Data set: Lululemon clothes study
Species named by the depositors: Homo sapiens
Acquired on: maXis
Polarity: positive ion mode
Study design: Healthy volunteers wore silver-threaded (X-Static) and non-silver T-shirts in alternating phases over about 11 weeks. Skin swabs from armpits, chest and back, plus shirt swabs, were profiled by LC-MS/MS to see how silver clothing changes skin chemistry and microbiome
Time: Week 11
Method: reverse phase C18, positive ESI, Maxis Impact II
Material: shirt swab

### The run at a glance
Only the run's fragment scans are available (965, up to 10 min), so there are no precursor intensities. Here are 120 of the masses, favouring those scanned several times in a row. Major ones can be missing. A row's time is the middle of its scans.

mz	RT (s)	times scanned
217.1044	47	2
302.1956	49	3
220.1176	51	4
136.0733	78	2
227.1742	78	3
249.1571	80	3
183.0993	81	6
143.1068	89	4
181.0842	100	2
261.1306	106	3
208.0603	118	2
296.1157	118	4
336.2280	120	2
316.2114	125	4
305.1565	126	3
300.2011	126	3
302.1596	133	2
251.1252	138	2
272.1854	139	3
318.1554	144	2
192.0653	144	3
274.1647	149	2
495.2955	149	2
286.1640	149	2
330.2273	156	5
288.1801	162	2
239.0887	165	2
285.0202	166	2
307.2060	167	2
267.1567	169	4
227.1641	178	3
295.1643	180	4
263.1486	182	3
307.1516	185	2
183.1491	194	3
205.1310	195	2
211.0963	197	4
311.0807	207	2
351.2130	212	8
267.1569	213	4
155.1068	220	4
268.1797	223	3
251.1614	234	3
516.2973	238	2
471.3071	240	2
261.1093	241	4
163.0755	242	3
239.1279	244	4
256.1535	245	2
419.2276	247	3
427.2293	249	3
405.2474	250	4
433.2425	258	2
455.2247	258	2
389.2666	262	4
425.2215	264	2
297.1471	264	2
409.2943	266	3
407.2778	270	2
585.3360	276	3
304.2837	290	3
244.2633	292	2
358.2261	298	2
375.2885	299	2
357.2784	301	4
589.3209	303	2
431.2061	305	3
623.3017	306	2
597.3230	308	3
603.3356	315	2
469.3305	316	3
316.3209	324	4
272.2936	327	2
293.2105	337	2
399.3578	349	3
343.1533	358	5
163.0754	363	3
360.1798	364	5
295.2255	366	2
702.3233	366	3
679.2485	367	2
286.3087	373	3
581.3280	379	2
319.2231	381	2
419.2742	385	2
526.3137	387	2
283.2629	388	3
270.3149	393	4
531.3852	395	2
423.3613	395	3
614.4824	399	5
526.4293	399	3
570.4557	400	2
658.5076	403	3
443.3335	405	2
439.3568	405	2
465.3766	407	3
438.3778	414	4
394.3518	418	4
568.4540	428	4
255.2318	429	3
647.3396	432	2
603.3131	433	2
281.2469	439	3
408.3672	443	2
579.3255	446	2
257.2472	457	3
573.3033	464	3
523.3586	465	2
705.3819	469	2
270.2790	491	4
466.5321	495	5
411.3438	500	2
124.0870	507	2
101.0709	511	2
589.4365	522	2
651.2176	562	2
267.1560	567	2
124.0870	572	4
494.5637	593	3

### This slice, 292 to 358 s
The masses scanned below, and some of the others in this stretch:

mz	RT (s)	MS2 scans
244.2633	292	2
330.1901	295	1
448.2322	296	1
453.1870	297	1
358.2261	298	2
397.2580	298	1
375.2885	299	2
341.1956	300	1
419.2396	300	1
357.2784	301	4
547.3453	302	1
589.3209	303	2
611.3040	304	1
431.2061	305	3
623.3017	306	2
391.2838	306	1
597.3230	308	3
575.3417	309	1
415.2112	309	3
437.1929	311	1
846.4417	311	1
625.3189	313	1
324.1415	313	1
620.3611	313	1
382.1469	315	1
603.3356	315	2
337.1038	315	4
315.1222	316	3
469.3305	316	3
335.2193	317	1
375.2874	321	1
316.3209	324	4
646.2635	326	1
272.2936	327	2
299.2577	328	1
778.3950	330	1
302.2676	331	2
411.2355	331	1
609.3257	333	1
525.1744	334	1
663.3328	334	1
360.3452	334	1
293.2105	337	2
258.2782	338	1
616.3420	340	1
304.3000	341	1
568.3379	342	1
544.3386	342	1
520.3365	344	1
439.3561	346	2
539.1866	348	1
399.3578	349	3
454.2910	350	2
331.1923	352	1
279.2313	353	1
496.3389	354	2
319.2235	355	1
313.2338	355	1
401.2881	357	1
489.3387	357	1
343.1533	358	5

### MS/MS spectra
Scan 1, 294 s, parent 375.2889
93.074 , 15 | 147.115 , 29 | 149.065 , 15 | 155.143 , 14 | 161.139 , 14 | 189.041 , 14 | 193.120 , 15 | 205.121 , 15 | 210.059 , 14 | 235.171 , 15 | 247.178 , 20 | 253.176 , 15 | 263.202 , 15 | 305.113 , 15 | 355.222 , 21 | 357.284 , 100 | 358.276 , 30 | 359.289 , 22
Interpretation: Best ion formula, uncertain: C24H39O3+. Much of the strong signal is not assigned to this ion.

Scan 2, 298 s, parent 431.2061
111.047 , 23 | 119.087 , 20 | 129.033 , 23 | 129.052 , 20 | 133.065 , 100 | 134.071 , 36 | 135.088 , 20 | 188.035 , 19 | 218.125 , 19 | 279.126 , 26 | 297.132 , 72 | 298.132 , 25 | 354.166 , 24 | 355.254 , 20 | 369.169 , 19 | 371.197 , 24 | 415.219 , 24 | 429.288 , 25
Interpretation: Best ion formula, uncertain: C24H31O7+. This scan alone may not settle the call. Much of the strong signal is not assigned to this ion.

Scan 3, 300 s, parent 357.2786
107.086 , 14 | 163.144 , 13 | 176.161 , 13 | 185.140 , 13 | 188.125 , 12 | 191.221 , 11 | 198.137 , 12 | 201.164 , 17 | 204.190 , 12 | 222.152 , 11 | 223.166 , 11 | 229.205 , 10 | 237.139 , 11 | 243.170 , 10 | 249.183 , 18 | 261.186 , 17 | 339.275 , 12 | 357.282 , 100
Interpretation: Best ion formula, uncertain: C24H37O2+.

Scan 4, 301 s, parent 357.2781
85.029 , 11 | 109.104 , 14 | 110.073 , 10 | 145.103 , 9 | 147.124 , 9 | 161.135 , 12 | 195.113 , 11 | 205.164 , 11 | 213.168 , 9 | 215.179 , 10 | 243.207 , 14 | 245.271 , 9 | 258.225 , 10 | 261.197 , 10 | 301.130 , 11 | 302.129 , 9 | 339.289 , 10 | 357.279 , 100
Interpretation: Best ion formula, uncertain: C19H37N2O4+. This scan alone may not settle the call.

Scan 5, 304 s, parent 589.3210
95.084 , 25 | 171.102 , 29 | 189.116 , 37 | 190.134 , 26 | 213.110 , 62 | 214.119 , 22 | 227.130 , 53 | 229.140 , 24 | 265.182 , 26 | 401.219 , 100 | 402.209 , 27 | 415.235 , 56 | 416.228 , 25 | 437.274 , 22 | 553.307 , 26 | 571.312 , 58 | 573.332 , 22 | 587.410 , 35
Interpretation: Best ion formula, uncertain: C29H49O12+.
Peak assignments: 95.084 C7H11+ | 171.102 C9H15O3+ | 213.110 C11H17O4+ | 227.130 C12H19O4+ | 265.182 C16H25O3+ | 401.219 C20H33O8+ | 415.235 C21H35O8+ | 553.307 C29H45O10+ | 571.312 C29H47O11+

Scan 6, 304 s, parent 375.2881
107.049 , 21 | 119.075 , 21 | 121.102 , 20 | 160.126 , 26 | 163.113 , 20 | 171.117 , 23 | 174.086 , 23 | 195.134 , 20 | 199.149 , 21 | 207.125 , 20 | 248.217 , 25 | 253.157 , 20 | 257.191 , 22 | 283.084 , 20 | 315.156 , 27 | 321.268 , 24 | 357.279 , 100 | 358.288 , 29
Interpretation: Best ion formula, uncertain: C24H39O3+. Much of the strong signal is not assigned to this ion.

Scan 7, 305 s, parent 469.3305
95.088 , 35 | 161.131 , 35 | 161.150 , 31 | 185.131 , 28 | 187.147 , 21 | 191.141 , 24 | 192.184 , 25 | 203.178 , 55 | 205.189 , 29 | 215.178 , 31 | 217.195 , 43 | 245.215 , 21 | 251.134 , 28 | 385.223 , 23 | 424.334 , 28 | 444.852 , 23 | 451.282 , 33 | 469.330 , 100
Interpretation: Best ion formula, uncertain: C30H45O4+. Much of the strong signal is not assigned to this ion.

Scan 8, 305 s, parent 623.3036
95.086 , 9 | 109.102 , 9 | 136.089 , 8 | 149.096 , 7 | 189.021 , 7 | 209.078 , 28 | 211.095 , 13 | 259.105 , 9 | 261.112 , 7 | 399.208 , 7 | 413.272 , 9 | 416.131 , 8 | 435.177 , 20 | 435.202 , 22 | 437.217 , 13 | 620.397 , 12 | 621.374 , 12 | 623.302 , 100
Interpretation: By mass alone: 109.102 C8H13+, 95.086 C7H11+.

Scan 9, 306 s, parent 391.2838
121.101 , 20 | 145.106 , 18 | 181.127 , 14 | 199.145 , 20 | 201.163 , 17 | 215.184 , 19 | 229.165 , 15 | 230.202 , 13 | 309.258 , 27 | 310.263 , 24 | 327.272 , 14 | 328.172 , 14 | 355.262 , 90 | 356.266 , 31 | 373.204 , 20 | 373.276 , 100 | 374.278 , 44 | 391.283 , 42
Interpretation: Composition C24H39O4+; not identified further. Estimated probability 1.00.
Candidates for C24H38O4 [M+H]+, with the chance of each: 3a,7k-chenodeoxy-cholic-acid, CC(CCC(=O)O)C1CCC2C3C(=O)CC4CC(O)CCC4(C)C3CCC12C: 5% | 3beta-Hydroxy-11-oxo-5beta-cholan-24-oic Acid, CC(CCC(=O)O)C1CCC2C3CCC4CC(O)CCC4(C)C3C(=O)CC12C: 4% | 12alpha-hydroxy-3-oxo-5beta-cholan-24-oate, CC(CCC(=O)O)C1CCC2C3CCC4CC(=O)CCC4(C)C3CC(O)C12C: 3% | none of these: 88%
Peak assignments: 121.101 C9H13+ | 201.163 C15H21+ | 309.258 C23H33+ | 327.272 C23H35O+ | 355.262 C24H35O2+ | 373.276 C24H37O3+ | 391.283 C24H39O4+ (precursor)

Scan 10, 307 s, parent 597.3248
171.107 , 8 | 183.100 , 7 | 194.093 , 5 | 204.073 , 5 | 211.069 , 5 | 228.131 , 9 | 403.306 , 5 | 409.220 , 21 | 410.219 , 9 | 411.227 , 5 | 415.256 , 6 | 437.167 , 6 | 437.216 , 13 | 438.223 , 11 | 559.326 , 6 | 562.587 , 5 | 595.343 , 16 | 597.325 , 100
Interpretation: Best ion formula, uncertain: C29H50NaO11+.
Peak assignments: 403.306 C22H43O6+ | 411.227 C18H35O10+ | 415.256 C18H39O10+ | 437.216 C21H34NaO8+ | 597.325 C29H50NaO11+ (precursor)

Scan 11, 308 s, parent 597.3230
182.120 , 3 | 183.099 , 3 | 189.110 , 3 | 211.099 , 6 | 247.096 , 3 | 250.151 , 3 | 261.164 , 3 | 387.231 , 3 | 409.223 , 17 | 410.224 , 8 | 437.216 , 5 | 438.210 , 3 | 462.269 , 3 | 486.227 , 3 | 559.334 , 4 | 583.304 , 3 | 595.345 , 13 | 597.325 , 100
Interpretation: Best ion formula, uncertain: C29H50NaO11+.
Peak assignments: 183.099 C8H16NaO3+ | 387.231 C18H36NaO7+ | 437.216 C21H34NaO8+ | 583.304 C28H48NaO11+ | 597.325 C29H50NaO11+ (precursor)

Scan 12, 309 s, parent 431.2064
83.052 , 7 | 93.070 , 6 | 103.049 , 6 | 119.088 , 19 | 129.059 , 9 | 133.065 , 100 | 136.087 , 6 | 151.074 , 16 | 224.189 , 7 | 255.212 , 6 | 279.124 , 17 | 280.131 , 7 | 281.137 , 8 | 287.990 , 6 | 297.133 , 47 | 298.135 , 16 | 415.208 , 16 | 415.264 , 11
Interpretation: Best ion formula, uncertain: C24H31O7+. Estimated probability 0.58.
Peak assignments: 93.070 C7H9+ | 133.065 C9H9O+ | 151.074 C9H11O2+ | 255.212 C19H27+ | 279.124 C15H19O5+ | 281.137 C15H21O5+ | 297.133 C15H21O6+

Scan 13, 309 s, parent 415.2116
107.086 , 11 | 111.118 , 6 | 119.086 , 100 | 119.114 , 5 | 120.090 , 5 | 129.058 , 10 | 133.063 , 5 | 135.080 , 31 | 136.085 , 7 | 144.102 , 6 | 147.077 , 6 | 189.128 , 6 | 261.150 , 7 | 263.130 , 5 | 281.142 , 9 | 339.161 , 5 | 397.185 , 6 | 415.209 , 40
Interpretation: Ion C24H31O6+, likely [M+H]+ of C24H30O6; structure open. Estimated probability 0.82.
Peak assignments: 107.086 C8H11+ | 111.118 C8H15+ | 119.086 C9H11+ | 133.063 C9H9O+ | 135.080 C9H11O+ | 189.128 C13H17O+ | 261.150 C16H21O3+ | 263.130 C15H19O4+ | 281.142 C15H21O5+ | 339.161 C21H23O4+ | 415.209 C24H31O6+ (precursor)

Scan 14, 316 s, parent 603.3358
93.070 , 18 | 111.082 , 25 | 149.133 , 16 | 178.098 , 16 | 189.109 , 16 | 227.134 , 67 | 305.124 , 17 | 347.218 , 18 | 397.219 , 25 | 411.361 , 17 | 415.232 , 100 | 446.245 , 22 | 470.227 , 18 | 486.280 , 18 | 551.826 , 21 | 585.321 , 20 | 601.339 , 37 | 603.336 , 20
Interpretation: Composition C30H51O12+; not identified further. This scan alone may not settle the call.

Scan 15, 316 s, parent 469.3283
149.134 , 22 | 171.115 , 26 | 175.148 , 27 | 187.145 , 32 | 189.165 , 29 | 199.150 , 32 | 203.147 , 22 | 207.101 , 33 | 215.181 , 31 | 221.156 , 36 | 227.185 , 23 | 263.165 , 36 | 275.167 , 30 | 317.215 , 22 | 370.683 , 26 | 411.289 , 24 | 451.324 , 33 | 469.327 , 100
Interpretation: Best ion formula, uncertain: C30H45O4+.

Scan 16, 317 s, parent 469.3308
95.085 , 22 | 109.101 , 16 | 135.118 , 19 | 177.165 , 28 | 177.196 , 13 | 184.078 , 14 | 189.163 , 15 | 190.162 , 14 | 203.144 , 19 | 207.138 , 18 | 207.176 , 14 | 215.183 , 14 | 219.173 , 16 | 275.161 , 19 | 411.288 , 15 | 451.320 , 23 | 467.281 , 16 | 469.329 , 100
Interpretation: Best ion formula, uncertain: C30H45O4+.

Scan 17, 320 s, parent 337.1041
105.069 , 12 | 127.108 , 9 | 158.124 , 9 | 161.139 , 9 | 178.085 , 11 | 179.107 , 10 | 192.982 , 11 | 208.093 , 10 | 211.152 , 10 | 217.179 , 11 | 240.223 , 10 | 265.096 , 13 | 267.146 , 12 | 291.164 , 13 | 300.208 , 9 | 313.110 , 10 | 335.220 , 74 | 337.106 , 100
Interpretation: Best ion formula, uncertain: C18H18NaO5+. Another ion of the same compound would help confirm this.

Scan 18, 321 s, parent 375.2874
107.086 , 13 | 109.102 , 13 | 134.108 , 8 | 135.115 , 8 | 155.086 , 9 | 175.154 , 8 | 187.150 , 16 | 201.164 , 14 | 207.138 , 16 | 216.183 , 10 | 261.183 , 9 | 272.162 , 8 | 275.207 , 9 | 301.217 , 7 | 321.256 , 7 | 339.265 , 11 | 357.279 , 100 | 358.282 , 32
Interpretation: Best ion formula, uncertain: C24H39O3+. Estimated probability 0.87.
Peak assignments: 107.086 C8H11+ | 109.102 C8H13+ | 135.115 C10H15+ | 155.086 C12H11+ | 187.150 C14H19+ | 201.164 C15H21+ | 207.138 C13H19O2+ | 261.183 C17H25O2+ | 301.217 C20H29O2+ | 321.256 C24H33+ | 339.265 C24H35O+ | 357.279 C24H37O2+

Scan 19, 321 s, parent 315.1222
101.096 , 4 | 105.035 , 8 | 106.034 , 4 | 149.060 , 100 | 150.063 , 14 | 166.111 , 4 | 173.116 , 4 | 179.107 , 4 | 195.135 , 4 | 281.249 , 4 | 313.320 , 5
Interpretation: Best ion formula, uncertain: C18H19O5+. Estimated probability 0.60.
Candidates for C18H18O5 [M+H]+, with the chance of each: Diethylene glycol dibenzoate, O=C(OCCOCCOC(=O)c1ccccc1)c1ccccc1: 29% | none of these: 71%
Peak assignments: 101.096 C6H13O+ | 105.035 C7H5O+ | 149.060 C9H9O2+ | 179.107 C11H15O2+

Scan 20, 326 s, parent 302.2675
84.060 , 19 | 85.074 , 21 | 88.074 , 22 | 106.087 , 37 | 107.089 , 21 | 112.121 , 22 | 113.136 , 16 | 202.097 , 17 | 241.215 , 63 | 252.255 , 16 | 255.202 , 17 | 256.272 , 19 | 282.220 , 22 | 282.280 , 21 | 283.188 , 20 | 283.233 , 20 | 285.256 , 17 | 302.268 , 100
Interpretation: Best ion formula, uncertain: C17H36NO3+. Much of the strong signal is not assigned to this ion.

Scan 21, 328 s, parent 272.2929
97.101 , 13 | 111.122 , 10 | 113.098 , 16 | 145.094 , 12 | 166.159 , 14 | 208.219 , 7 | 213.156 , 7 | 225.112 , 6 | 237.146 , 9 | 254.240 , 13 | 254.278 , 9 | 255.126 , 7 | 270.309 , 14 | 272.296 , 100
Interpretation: Best ion formula, uncertain: C17H38NO+. This scan alone may not settle the call.

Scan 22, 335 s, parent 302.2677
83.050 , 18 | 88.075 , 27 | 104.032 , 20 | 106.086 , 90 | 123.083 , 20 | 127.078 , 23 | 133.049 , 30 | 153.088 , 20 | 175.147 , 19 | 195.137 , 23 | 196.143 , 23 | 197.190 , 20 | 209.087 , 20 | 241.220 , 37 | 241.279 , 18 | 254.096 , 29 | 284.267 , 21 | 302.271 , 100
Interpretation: By mass alone: 106.086 C4H12NO2+, 88.075 C4H10NO+.

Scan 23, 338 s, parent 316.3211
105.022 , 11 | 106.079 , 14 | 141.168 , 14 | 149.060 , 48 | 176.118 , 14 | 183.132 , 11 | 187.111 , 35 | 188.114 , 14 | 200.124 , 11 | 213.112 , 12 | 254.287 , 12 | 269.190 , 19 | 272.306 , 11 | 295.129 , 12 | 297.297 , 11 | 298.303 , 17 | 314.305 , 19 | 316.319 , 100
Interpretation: Best ion formula, uncertain: C19H42NO2+. This scan alone may not settle the call.

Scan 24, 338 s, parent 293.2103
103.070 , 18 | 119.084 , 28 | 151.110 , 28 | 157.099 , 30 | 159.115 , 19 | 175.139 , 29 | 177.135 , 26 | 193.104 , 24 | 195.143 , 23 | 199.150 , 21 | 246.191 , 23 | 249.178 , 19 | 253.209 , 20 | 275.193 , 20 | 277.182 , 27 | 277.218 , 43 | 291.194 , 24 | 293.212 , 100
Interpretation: Best ion formula, uncertain: C18H29O3+. This scan alone may not settle the call.

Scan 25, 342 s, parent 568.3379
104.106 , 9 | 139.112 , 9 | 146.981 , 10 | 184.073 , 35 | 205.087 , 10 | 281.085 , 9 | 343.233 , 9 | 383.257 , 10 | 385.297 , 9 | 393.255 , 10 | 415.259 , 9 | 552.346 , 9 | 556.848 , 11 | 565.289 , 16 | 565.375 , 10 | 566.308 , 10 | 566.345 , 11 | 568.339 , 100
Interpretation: By mass alone: 104.106 C5H14NO+. Often a marker: 104.106 (choline); isomers are possible.

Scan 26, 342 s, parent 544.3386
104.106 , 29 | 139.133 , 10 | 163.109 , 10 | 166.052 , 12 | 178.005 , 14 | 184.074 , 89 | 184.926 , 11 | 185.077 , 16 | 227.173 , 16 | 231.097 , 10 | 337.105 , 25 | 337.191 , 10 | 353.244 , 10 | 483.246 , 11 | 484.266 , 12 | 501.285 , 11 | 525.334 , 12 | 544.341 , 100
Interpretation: lysophosphatidylcholine; LPC 20:4; C28H50NO7P; [M+H]+. Double-bond position and branching are not determined.
Peak assignments: 104.106 C5H14NO+ | 166.052 C8H8NO3+ | 231.097 C7H20O6P+ | 337.191 C19H30O3P+ | 353.244 C17H38O5P+ | 544.341 C28H51NO7P+ (precursor)

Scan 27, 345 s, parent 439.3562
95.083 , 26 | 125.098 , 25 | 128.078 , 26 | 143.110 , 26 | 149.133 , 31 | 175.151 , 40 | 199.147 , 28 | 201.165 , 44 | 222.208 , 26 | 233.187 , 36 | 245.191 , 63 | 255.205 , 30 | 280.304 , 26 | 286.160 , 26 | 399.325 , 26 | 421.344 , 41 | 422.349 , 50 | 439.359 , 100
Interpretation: Best ion formula, uncertain: C30H47O2+. Much of the strong signal is not assigned to this ion.

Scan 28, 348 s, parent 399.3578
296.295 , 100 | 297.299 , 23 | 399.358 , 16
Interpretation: Best ion formula, uncertain: C23H47N2O3+. Estimated probability 0.69. Class: Carboxylic acids and derivatives.
Candidates for C23H46N2O3 [M+H]+, with the chance of each: pendecamaine, CCCCCCCCCCCCCCCC(=O)NCCC[N+](C)(C)CC(=O)[O-]: 49% | none of these: 51%
Peak assignments: 296.295 C19H38NO+ | 399.358 C23H47N2O3+ (precursor)

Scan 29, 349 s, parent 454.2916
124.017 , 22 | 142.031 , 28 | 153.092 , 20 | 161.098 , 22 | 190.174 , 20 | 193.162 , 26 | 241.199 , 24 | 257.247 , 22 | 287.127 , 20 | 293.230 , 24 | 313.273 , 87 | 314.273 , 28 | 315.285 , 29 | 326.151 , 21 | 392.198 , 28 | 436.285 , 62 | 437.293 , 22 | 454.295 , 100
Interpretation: [M+H]+ of LPE 16:0, C21H44NO7P (rule-based lipid annotation). Branching and the place of the chain on the backbone are not determined.
Peak assignments: 153.092 C9H13O2+ | 257.247 C16H33O2+ | 287.127 C10H24O7P+ | 313.273 C19H37O3+ | 436.285 C21H43NO6P+ | 454.295 C21H45NO7P+ (precursor)

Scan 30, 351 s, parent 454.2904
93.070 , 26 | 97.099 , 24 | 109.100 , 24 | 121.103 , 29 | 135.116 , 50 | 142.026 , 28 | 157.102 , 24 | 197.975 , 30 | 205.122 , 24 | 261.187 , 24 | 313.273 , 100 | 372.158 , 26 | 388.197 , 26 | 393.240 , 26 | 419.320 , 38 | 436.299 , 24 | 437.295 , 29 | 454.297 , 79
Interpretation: [M+H]+ of LPE 16:0, C21H44NO7P (rule-based lipid annotation).
Peak assignments: 93.070 C7H9+ | 97.099 C7H13+ | 109.100 C8H13+ | 121.103 C9H13+ | 135.116 C10H15+ | 142.026 C2H9NO4P+ | 157.102 C12H13+ | 205.122 C13H17O2+ | 313.273 C19H37O3+ | 393.240 C19H38O6P+ | 454.297 C21H45NO7P+ (precursor)

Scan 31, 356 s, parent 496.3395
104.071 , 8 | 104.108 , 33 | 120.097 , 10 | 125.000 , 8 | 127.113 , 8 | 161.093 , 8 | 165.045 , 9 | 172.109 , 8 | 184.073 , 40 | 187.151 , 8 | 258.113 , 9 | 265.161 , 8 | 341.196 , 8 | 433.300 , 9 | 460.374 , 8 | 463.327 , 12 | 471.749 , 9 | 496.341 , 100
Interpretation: lysophosphatidylcholine; LPC 16:0; C24H50NO7P; [M+H]+.
Peak assignments: 104.071 C4H10NO2+ | 104.108 C5H14NO+ | 125.000 C2H6O4P+ | 127.113 C8H15O+ | 184.073 C5H15NO4P+ | 265.161 C19H21O+ | 496.341 C24H51NO7P+ (precursor)

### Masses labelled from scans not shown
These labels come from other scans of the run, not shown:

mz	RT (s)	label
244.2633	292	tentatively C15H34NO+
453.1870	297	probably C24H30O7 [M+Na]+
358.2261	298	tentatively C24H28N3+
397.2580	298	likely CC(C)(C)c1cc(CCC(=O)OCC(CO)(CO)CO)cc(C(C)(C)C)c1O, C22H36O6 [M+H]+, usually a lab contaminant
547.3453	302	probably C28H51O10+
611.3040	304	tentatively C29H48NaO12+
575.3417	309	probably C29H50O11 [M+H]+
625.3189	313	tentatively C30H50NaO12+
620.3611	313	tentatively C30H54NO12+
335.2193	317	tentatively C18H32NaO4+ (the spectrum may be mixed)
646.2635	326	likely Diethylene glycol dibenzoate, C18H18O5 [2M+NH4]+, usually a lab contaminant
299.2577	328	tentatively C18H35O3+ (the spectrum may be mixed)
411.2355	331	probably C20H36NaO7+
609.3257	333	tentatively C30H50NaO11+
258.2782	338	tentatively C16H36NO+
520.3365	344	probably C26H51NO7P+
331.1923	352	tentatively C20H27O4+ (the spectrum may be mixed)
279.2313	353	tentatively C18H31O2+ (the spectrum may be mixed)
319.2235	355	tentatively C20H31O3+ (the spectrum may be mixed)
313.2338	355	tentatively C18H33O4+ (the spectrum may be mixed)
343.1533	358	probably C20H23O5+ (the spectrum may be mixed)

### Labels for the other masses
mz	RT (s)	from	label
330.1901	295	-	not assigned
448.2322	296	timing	probably [M+NH4]+ of the molecule that gives 453.1870 (C24H30O7)
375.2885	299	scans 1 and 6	tentatively C24H39O3+ (the spectrum may be mixed)
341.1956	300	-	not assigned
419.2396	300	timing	probably [M+Na]+ of the molecule that gives 397.2580 (C22H36O6), usually a lab contaminant
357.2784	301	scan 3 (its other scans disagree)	tentatively C24H37O2+
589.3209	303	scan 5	tentatively C29H49O12+
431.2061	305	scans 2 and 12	tentatively C24H31O7+ (the spectrum may be mixed)
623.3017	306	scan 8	not assigned
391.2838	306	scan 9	C24H39O4+
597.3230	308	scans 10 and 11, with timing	probably [M+Na]+ of the molecule that gives 575.3417 (C29H50O11)
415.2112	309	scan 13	probably C24H30O6 [M+H]+
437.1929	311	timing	probably [M+Na]+ of the molecule that gives 415.2112 (C24H30O6)
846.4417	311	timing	probably [2M+NH4]+ of the molecule that gives 415.2112 (C24H30O6)
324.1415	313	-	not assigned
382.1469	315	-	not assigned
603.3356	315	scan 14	probably C30H51O12+
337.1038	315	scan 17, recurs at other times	tentatively C18H18NaO5+ (perhaps background, or a peak's tail)
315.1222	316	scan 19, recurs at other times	tentatively C18H19O5+ (perhaps background, or a peak's tail)
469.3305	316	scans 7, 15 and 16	tentatively C30H45O4+ (the spectrum may be mixed)
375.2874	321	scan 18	tentatively C24H39O3+
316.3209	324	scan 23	tentatively C19H42NO2+
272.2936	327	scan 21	tentatively C17H38NO+
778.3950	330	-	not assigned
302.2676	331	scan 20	tentatively C17H36NO3+ (the spectrum may be mixed)
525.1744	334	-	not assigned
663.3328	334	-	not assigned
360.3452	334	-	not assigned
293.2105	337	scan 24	tentatively C18H29O3+
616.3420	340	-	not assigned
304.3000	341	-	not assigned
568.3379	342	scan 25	not assigned
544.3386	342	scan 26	LPC 20:4, C28H50NO7P [M+H]+
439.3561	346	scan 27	tentatively C30H47O2+ (the spectrum may be mixed)
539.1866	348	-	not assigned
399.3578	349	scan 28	tentatively C23H47N2O3+
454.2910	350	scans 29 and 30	LPE 16:0, C21H44NO7P [M+H]+
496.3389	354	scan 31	LPC 16:0, C24H50NO7P [M+H]+
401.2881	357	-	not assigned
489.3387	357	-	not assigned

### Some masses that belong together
- At 297 s, 2 masses probably come from one molecule, C24H30O7: 453.1870 [M+Na]+ and 448.2322 [M+NH4]+.
- At 298 s, 2 masses probably come from one molecule, likely CC(C)(C)c1cc(CCC(=O)OCC(CO)(CO)CO)cc(C(C)(C)C)c1O (C22H36O6), usually a lab contaminant: 397.2580 [M+H]+ and 419.2396 [M+Na]+.
- At 309 s, 2 masses probably come from one molecule, C29H50O11: 575.3417 [M+H]+ and 597.3230 [M+Na]+.
- At 309 s, 3 masses probably come from one molecule, C24H30O6: 415.2112 [M+H]+, 437.1929 [M+Na]+ and 846.4417 [2M+NH4]+.